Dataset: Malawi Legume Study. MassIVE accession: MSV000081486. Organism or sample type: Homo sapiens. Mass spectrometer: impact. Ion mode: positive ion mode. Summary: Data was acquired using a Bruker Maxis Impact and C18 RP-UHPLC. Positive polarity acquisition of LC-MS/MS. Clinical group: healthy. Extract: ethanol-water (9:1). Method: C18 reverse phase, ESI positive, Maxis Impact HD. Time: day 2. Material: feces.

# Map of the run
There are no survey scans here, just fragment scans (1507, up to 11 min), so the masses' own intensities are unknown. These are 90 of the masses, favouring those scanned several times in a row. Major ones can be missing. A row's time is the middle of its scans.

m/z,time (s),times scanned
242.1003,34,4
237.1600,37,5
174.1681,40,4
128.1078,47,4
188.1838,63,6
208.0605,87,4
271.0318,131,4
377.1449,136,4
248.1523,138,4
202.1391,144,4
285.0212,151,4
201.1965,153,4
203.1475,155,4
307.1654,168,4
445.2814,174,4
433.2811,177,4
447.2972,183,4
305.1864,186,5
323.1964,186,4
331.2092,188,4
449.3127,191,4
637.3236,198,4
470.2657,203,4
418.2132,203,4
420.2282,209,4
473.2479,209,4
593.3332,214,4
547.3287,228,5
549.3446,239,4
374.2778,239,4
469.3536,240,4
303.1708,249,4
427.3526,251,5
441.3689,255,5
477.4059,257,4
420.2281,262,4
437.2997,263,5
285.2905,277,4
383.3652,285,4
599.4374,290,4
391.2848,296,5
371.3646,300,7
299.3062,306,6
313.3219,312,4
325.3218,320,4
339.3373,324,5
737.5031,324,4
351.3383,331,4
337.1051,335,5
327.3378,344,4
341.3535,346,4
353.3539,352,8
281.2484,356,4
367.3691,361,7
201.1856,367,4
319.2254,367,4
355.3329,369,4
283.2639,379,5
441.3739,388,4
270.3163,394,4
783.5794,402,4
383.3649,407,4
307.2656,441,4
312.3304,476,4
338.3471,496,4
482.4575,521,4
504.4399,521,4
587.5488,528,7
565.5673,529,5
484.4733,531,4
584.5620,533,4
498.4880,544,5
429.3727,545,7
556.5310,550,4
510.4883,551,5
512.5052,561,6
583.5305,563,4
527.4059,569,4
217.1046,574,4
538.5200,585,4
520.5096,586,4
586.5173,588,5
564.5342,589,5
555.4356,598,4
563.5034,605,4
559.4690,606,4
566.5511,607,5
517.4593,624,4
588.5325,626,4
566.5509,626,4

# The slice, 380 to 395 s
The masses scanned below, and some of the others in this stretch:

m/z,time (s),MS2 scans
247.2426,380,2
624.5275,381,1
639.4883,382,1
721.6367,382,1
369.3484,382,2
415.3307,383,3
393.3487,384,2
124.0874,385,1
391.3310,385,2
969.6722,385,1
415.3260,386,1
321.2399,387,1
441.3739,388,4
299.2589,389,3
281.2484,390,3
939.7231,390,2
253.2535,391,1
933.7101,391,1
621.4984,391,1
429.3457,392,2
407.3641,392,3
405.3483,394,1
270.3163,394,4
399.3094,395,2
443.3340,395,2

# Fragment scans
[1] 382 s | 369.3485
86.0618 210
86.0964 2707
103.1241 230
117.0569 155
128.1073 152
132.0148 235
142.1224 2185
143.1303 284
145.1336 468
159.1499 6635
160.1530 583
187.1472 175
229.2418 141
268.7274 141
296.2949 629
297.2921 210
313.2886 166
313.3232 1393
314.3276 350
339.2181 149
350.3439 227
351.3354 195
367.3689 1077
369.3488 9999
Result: Tentative composition C22H45N2O2+.
Fragment ions:
  m/z 86.0964 C5H12N+
  m/z 142.1224 C8H16NO+
  m/z 145.1336 C7H17N2O+
  m/z 159.1499 C8H19N2O+
  m/z 296.2949 C19H38NO+ (C3H7NO lost)
  m/z 313.3232 C19H41N2O+ (C3H4O lost)
  m/z 369.3488 precursor

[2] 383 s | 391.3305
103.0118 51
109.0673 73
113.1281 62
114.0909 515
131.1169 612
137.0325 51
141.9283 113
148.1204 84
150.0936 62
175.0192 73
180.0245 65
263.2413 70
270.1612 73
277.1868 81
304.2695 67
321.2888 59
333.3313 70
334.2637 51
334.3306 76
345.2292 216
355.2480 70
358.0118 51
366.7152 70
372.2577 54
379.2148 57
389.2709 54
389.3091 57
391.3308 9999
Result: Tentative composition C22H44N2NaO2+. This ion alone may not settle the call.

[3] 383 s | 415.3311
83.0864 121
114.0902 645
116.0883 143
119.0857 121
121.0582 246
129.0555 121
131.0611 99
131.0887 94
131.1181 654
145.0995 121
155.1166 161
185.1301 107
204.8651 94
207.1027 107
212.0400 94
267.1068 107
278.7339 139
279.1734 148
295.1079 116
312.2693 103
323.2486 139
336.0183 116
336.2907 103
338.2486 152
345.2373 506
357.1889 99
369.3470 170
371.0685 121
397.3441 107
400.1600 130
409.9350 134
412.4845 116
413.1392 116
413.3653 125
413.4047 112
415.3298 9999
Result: Small ions: 129.0555 C6H9O3+, 119.0857 C9H11+, 83.0864 C6H11+.

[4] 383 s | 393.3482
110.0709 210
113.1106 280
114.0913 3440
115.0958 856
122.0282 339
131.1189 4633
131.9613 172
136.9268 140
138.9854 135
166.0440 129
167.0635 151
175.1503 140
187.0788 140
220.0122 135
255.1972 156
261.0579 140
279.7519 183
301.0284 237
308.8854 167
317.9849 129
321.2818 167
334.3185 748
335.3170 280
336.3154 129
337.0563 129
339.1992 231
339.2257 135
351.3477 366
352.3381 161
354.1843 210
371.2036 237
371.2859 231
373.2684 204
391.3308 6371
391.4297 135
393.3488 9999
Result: Tentative composition C24H45N2O2+.
Fragment ions:
  m/z 114.0913 C6H12NO+
  m/z 131.1189 C6H15N2O+
  m/z 393.3488 precursor

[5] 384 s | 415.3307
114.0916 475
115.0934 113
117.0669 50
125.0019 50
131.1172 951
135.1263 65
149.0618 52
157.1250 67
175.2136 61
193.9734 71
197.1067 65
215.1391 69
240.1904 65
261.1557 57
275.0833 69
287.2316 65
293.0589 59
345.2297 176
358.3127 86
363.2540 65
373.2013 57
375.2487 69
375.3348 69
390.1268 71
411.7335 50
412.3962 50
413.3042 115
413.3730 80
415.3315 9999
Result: Formula candidates: C26H43N2O2+, score 0.13.

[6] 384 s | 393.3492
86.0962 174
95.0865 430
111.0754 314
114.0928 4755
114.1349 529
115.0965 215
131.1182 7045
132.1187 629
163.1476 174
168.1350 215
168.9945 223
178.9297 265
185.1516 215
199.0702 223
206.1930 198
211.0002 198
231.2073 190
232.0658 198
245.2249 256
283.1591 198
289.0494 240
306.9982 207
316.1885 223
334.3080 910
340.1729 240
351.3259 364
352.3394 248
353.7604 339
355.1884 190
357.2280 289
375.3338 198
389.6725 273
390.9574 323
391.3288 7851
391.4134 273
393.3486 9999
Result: Tentative composition C24H45N2O2+.

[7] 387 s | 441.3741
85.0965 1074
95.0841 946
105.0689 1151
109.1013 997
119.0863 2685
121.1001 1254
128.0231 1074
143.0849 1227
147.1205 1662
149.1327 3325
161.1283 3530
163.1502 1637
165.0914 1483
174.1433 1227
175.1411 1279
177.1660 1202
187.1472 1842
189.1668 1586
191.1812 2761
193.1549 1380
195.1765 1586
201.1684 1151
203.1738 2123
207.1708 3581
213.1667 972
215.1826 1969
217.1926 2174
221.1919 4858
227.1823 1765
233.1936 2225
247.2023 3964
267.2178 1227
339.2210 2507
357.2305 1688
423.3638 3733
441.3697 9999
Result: Possibly a dimer of the ion at 221.1919. Precursor loses H2O to 423.3638. Small ions: 149.1327 C11H17+, 143.0849 C11H11+, 119.0863 C9H11+, 109.1013 C8H13+.

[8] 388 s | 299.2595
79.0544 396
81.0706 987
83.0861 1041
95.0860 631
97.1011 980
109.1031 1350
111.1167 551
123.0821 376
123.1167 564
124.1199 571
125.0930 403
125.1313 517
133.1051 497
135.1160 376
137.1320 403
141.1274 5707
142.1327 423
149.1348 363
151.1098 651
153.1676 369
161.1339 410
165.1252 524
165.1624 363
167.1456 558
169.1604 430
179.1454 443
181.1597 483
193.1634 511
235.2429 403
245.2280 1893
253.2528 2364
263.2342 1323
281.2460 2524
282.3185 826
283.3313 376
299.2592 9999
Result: Ion formula C18H35O3+; adduct and structure open.
Fragment ions:
  m/z 79.0544 C6H7+
  m/z 81.0706 C6H9+
  m/z 83.0861 C6H11+
  m/z 95.0860 C7H11+
  m/z 97.1011 C7H13+
  m/z 111.1167 C8H15+ (C10H20O3 lost)
  m/z 123.1167 C9H15+ (C9H20O3 lost)
  m/z 137.1320 C10H17+ (C8H18O3 lost)
  m/z 141.1274 C9H17O+ (C9H18O2 lost)
  m/z 181.1597 C12H21O+ (C6H14O2 lost)
  m/z 235.2429 C17H31+ (CH2O2 + H2O lost)
  m/z 245.2280 C18H29+ (3 H2O lost)
  m/z 253.2528 C17H33O+ (CH2O2 lost)
  m/z 299.2592 precursor
Possible structures for C18H34O3 [M+H]+ (probability):
  FA 18:1+1O, CCCCCCCCC1OC1CCCCCCCC(=O)O (10%)
  10-Oxooctadecanoic acid, CCCCCCCCC(=O)CCCCCCCCC(=O)O (5%)
  not listed (85%)

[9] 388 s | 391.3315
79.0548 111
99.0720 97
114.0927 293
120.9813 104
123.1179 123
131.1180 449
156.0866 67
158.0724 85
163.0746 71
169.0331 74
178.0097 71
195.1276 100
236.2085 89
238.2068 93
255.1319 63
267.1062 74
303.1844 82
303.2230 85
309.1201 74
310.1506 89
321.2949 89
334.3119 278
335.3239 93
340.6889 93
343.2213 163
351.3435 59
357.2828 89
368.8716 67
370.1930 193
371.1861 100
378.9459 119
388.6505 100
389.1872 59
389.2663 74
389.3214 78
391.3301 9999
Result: Small ions: 123.1179 C9H15+, 79.0548 C6H7+.

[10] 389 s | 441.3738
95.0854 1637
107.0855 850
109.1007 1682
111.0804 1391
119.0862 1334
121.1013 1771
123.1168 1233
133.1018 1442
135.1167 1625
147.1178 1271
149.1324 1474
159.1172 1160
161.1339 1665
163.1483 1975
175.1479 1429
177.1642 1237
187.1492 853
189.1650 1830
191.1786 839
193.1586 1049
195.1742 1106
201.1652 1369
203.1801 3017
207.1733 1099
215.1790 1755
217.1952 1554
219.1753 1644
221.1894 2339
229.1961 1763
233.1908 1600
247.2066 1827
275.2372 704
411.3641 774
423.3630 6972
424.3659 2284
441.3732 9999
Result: C30H48O2, [M+H]+: Soyaspongenol C or an isomer (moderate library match). CC1(C)C=CC2(C)CCC3(C)C(=CCC4C5(C)CCC(O)C(C)(CO)C5CCC43C)C2C1.
Fragment ions:
  m/z 95.0854 C7H11+
  m/z 107.0855 C8H11+
  m/z 109.1007 C8H13+
  m/z 111.0804 C7H11O+
  m/z 119.0862 C9H11+
  m/z 121.1013 C9H13+
  m/z 123.1168 C9H15+
  m/z 133.1018 C10H13+
  m/z 135.1167 C10H15+
  m/z 147.1178 C11H15+
  m/z 149.1324 C11H17+
  m/z 159.1172 C12H15+
  m/z 163.1483 C12H19+
  m/z 175.1479 C13H19+
  m/z 177.1642 C13H21+
  m/z 187.1492 C14H19+
  m/z 189.1650 C14H21+
  m/z 201.1652 C15H21+
  m/z 203.1801 C15H23+
  m/z 215.1790 C16H23+
  m/z 217.1952 C16H25+
  m/z 219.1753 C15H23O+
  m/z 221.1894 C15H25O+
  m/z 229.1961 C17H25+
  m/z 233.1908 C16H25O+
  m/z 247.2066 C17H27O+ (C13H22O lost)
  m/z 423.3630 C30H47O+ (H2O lost)
  m/z 441.3732 precursor

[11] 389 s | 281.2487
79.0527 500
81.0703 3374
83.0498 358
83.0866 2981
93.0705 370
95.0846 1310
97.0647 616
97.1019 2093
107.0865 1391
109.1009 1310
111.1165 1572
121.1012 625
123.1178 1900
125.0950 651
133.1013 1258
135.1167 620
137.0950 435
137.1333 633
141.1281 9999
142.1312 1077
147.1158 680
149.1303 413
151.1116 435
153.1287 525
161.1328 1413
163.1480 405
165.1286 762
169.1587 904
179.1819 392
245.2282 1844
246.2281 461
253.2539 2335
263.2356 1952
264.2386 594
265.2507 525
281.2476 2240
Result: Ion formula C18H33O2+; adduct and structure open.
Fragment ions:
  m/z 81.0703 C6H9+
  m/z 83.0866 C6H11+ (C12H22O2 lost)
  m/z 97.0647 C6H9O+ (C12H24O lost)
  m/z 97.1019 C7H13+ (C11H20O2 lost)
  m/z 107.0865 C8H11+ (C10H22O2 lost)
  m/z 109.1009 C8H13+ (C10H20O2 lost)
  m/z 111.1165 C8H15+ (C10H18O2 lost)
  m/z 121.1012 C9H13+ (C9H20O2 lost)
  m/z 123.1178 C9H15+ (C9H18O2 lost)
  m/z 133.1013 C10H13+
  m/z 135.1167 C10H15+ (C8H18O2 lost)
  m/z 137.1333 C10H17+ (C8H16O2 lost)
  m/z 141.1281 C9H17O+ (C9H16O lost)
  m/z 151.1116 C10H15O+ (C8H18O lost)
  m/z 153.1287 C10H17O+ (C8H16O lost)
  m/z 163.1480 C12H19+ (C6H14O2 lost)
  m/z 165.1286 C11H17O+ (C7H16O lost)
  m/z 169.1587 C11H21O+ (C7H12O lost)
  m/z 245.2282 C18H29+ (2 H2O lost)
  m/z 253.2539 C17H33O+ (CO lost)
  m/z 281.2476 precursor

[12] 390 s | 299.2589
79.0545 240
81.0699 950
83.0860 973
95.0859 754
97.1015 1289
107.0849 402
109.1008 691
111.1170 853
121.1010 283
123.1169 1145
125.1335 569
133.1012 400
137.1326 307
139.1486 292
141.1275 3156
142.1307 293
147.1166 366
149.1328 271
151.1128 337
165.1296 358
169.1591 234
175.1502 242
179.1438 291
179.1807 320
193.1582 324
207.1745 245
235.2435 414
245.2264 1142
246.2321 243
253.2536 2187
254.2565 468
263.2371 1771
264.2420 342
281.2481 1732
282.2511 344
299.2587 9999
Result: Ion formula C18H35O3+; adduct and structure open.
Fragment ions:
  m/z 79.0545 C6H7+
  m/z 81.0699 C6H9+
  m/z 83.0860 C6H11+
  m/z 95.0859 C7H11+
  m/z 97.1015 C7H13+
  m/z 107.0849 C8H11+
  m/z 109.1008 C8H13+ (C10H22O3 lost)
  m/z 111.1170 C8H15+ (C10H20O3 lost)
  m/z 121.1010 C9H13+
  m/z 123.1169 C9H15+ (C9H20O3 lost)
  m/z 125.1335 C9H17+ (C9H18O3 lost)
  m/z 133.1012 C10H13+
  m/z 137.1326 C10H17+ (C8H18O3 lost)
  m/z 139.1486 C10H19+ (C8H16O3 lost)
  m/z 141.1275 C9H17O+ (C9H18O2 lost)
  m/z 147.1166 C11H15+
  m/z 149.1328 C11H17+
  m/z 151.1128 C10H15O+
  m/z 169.1591 C11H21O+ (C7H14O2 lost)
  m/z 179.1807 C13H23+ (C5H12O3 lost)
  m/z 235.2435 C17H31+ (CH2O2 + H2O lost)
  m/z 245.2264 C18H29+ (3 H2O lost)
  m/z 253.2536 C17H33O+ (CH2O2 lost)
  m/z 263.2371 C18H31O+ (2 H2O lost)
  m/z 281.2481 C18H33O2+ (H2O lost)
  m/z 299.2587 precursor

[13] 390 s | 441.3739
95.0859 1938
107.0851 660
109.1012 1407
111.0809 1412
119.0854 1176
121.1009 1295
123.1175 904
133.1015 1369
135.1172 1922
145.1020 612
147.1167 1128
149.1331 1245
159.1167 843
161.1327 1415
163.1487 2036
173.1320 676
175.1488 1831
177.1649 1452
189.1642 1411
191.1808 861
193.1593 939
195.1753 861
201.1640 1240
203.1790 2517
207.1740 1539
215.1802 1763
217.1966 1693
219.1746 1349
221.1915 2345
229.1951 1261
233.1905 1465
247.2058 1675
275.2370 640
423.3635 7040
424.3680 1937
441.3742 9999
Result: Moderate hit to Soyaspongenol C, CC1(C)C=CC2(C)CCC3(C)C(=CCC4C5(C)CCC(O)C(C)(CO)C5CCC43C)C2C1; C30H48O2 as [M+H]+. The formula is firmer than the structure.
Fragment ions:
  m/z 95.0859 C7H11+
  m/z 107.0851 C8H11+
  m/z 109.1012 C8H13+
  m/z 111.0809 C7H11O+
  m/z 119.0854 C9H11+
  m/z 121.1009 C9H13+
  m/z 123.1175 C9H15+
  m/z 133.1015 C10H13+
  m/z 135.1172 C10H15+
  m/z 145.1020 C11H13+
  m/z 147.1167 C11H15+
  m/z 149.1331 C11H17+
  m/z 159.1167 C12H15+
  m/z 161.1327 C12H17+
  m/z 163.1487 C12H19+
  m/z 173.1320 C13H17+
  m/z 175.1488 C13H19+
  m/z 177.1649 C13H21+
  m/z 189.1642 C14H21+
  m/z 191.1808 C14H23+
  m/z 201.1640 C15H21+
  m/z 203.1790 C15H23+
  m/z 215.1802 C16H23+
  m/z 217.1966 C16H25+
  m/z 219.1746 C15H23O+
  m/z 221.1915 C15H25O+
  m/z 229.1951 C17H25+
  m/z 233.1905 C16H25O+
  m/z 247.2058 C17H27O+ (C13H22O lost)
  m/z 423.3635 C30H47O+ (H2O lost)
  m/z 441.3742 precursor

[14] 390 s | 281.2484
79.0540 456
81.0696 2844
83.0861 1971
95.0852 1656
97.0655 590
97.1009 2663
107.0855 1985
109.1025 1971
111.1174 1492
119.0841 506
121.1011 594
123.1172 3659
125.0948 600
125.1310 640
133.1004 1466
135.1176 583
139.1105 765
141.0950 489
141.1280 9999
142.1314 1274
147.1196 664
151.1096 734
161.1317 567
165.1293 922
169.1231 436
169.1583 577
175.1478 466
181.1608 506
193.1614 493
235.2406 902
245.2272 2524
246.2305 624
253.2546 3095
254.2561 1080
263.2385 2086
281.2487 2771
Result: Ion formula C18H33O2+; adduct and structure open.
Fragment ions:
  m/z 79.0540 C6H7+
  m/z 81.0696 C6H9+
  m/z 83.0861 C6H11+ (C12H22O2 lost)
  m/z 95.0852 C7H11+ (C11H22O2 lost)
  m/z 97.0655 C6H9O+ (C12H24O lost)
  m/z 97.1009 C7H13+ (C11H20O2 lost)
  m/z 107.0855 C8H11+ (C10H22O2 lost)
  m/z 111.1174 C8H15+ (C10H18O2 lost)
  m/z 121.1011 C9H13+ (C9H20O2 lost)
  m/z 123.1172 C9H15+ (C9H18O2 lost)
  m/z 133.1004 C10H13+
  m/z 135.1176 C10H15+ (C8H18O2 lost)
  m/z 141.1280 C9H17O+ (C9H16O lost)
  m/z 169.1231 C10H17O2+ (C8H16 lost)
  m/z 169.1583 C11H21O+ (C7H12O lost)
  m/z 245.2272 C18H29+ (2 H2O lost)
  m/z 253.2546 C17H33O+ (CO lost)
  m/z 263.2385 C18H31O+ (H2O lost)
  m/z 281.2487 precursor

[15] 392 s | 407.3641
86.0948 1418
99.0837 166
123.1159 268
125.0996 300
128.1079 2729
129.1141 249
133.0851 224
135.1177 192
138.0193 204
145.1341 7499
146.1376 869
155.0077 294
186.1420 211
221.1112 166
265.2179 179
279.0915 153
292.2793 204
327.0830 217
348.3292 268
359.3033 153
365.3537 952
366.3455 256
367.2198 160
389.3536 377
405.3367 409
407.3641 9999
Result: Ion C25H47N2O2+, likely [M+H]+ of C25H46N2O2; structure open. This scan alone may not settle the call.
Fragment ions:
  m/z 128.1079 C7H14NO+
  m/z 145.1341 C7H17N2O+
  m/z 365.3537 C23H45N2O+ (C2H2O lost)
  m/z 389.3536 C25H45N2O+ (H2O lost)
  m/z 407.3641 precursor

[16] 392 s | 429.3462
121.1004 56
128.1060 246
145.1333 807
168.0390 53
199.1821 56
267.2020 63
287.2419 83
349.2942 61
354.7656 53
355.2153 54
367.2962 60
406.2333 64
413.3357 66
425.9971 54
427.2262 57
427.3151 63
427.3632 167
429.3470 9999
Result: Elutes with scan 15, and the two masses fit one molecule, C25H46N2O2, as [M+H]+ there and [M+Na]+ here. The ion is then C25H46N2NaO2+.
Fragment ions:
  m/z 121.1004 C9H13+
  m/z 145.1333 C7H17N2O+
  m/z 199.1821 C11H23N2O+
  m/z 367.2962 C24H40NaO+ (CH6N2O lost)
  m/z 429.3470 precursor

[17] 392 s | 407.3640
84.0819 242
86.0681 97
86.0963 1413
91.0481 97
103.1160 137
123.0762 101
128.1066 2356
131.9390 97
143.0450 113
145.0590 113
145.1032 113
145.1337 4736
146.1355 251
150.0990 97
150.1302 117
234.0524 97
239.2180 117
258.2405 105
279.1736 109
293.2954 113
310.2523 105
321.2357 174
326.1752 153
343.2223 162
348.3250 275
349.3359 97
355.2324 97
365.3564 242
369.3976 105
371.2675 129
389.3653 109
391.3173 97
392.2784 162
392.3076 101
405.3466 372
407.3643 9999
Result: Ion C25H47N2O2+, likely [M+H]+ of C25H46N2O2; structure open.
Fragment ions:
  m/z 84.0819 C5H10N+
  m/z 86.0963 C5H12N+
  m/z 128.1066 C7H14NO+
  m/z 145.1337 C7H17N2O+
  m/z 348.3250 C23H42NO+ (C2H5NO lost)
  m/z 407.3643 precursor

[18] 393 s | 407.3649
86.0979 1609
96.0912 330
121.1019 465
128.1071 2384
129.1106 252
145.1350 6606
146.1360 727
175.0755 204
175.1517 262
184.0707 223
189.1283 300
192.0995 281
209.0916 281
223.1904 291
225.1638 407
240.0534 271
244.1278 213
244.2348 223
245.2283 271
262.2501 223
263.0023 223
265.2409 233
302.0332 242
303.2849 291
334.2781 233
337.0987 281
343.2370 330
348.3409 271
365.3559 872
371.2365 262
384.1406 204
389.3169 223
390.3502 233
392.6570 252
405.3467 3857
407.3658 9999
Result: Ion formula C25H47N2O2+; adduct and structure open. This scan alone may not settle the call.

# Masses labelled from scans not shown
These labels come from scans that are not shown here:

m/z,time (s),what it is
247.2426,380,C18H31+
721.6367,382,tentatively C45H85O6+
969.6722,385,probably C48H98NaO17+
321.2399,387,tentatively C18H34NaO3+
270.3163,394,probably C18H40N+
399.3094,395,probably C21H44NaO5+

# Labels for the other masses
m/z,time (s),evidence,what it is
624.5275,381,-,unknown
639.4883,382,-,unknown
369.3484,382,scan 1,tentatively C22H45N2O2+
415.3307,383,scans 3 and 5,unknown
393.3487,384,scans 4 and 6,tentatively C24H45N2O2+
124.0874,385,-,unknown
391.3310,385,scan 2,tentatively C22H44N2NaO2+
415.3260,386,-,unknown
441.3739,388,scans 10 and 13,"tentatively Soyaspongenol C or an isomer, C30H48O2 [M+H]+"
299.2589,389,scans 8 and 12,C18H35O3+
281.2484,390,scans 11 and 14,C18H33O2+
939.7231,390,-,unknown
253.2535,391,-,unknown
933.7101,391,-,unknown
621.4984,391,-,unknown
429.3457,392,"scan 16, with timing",probably [M+Na]+ of the molecule that gives 407.3641 (C25H46N2O2)
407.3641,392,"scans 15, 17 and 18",probably C25H46N2O2 [M+H]+
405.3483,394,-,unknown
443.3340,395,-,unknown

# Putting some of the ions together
- At 392 s, 2 masses probably come from one molecule, C25H46N2O2: 407.3641 [M+H]+ and 429.3457 [M+Na]+.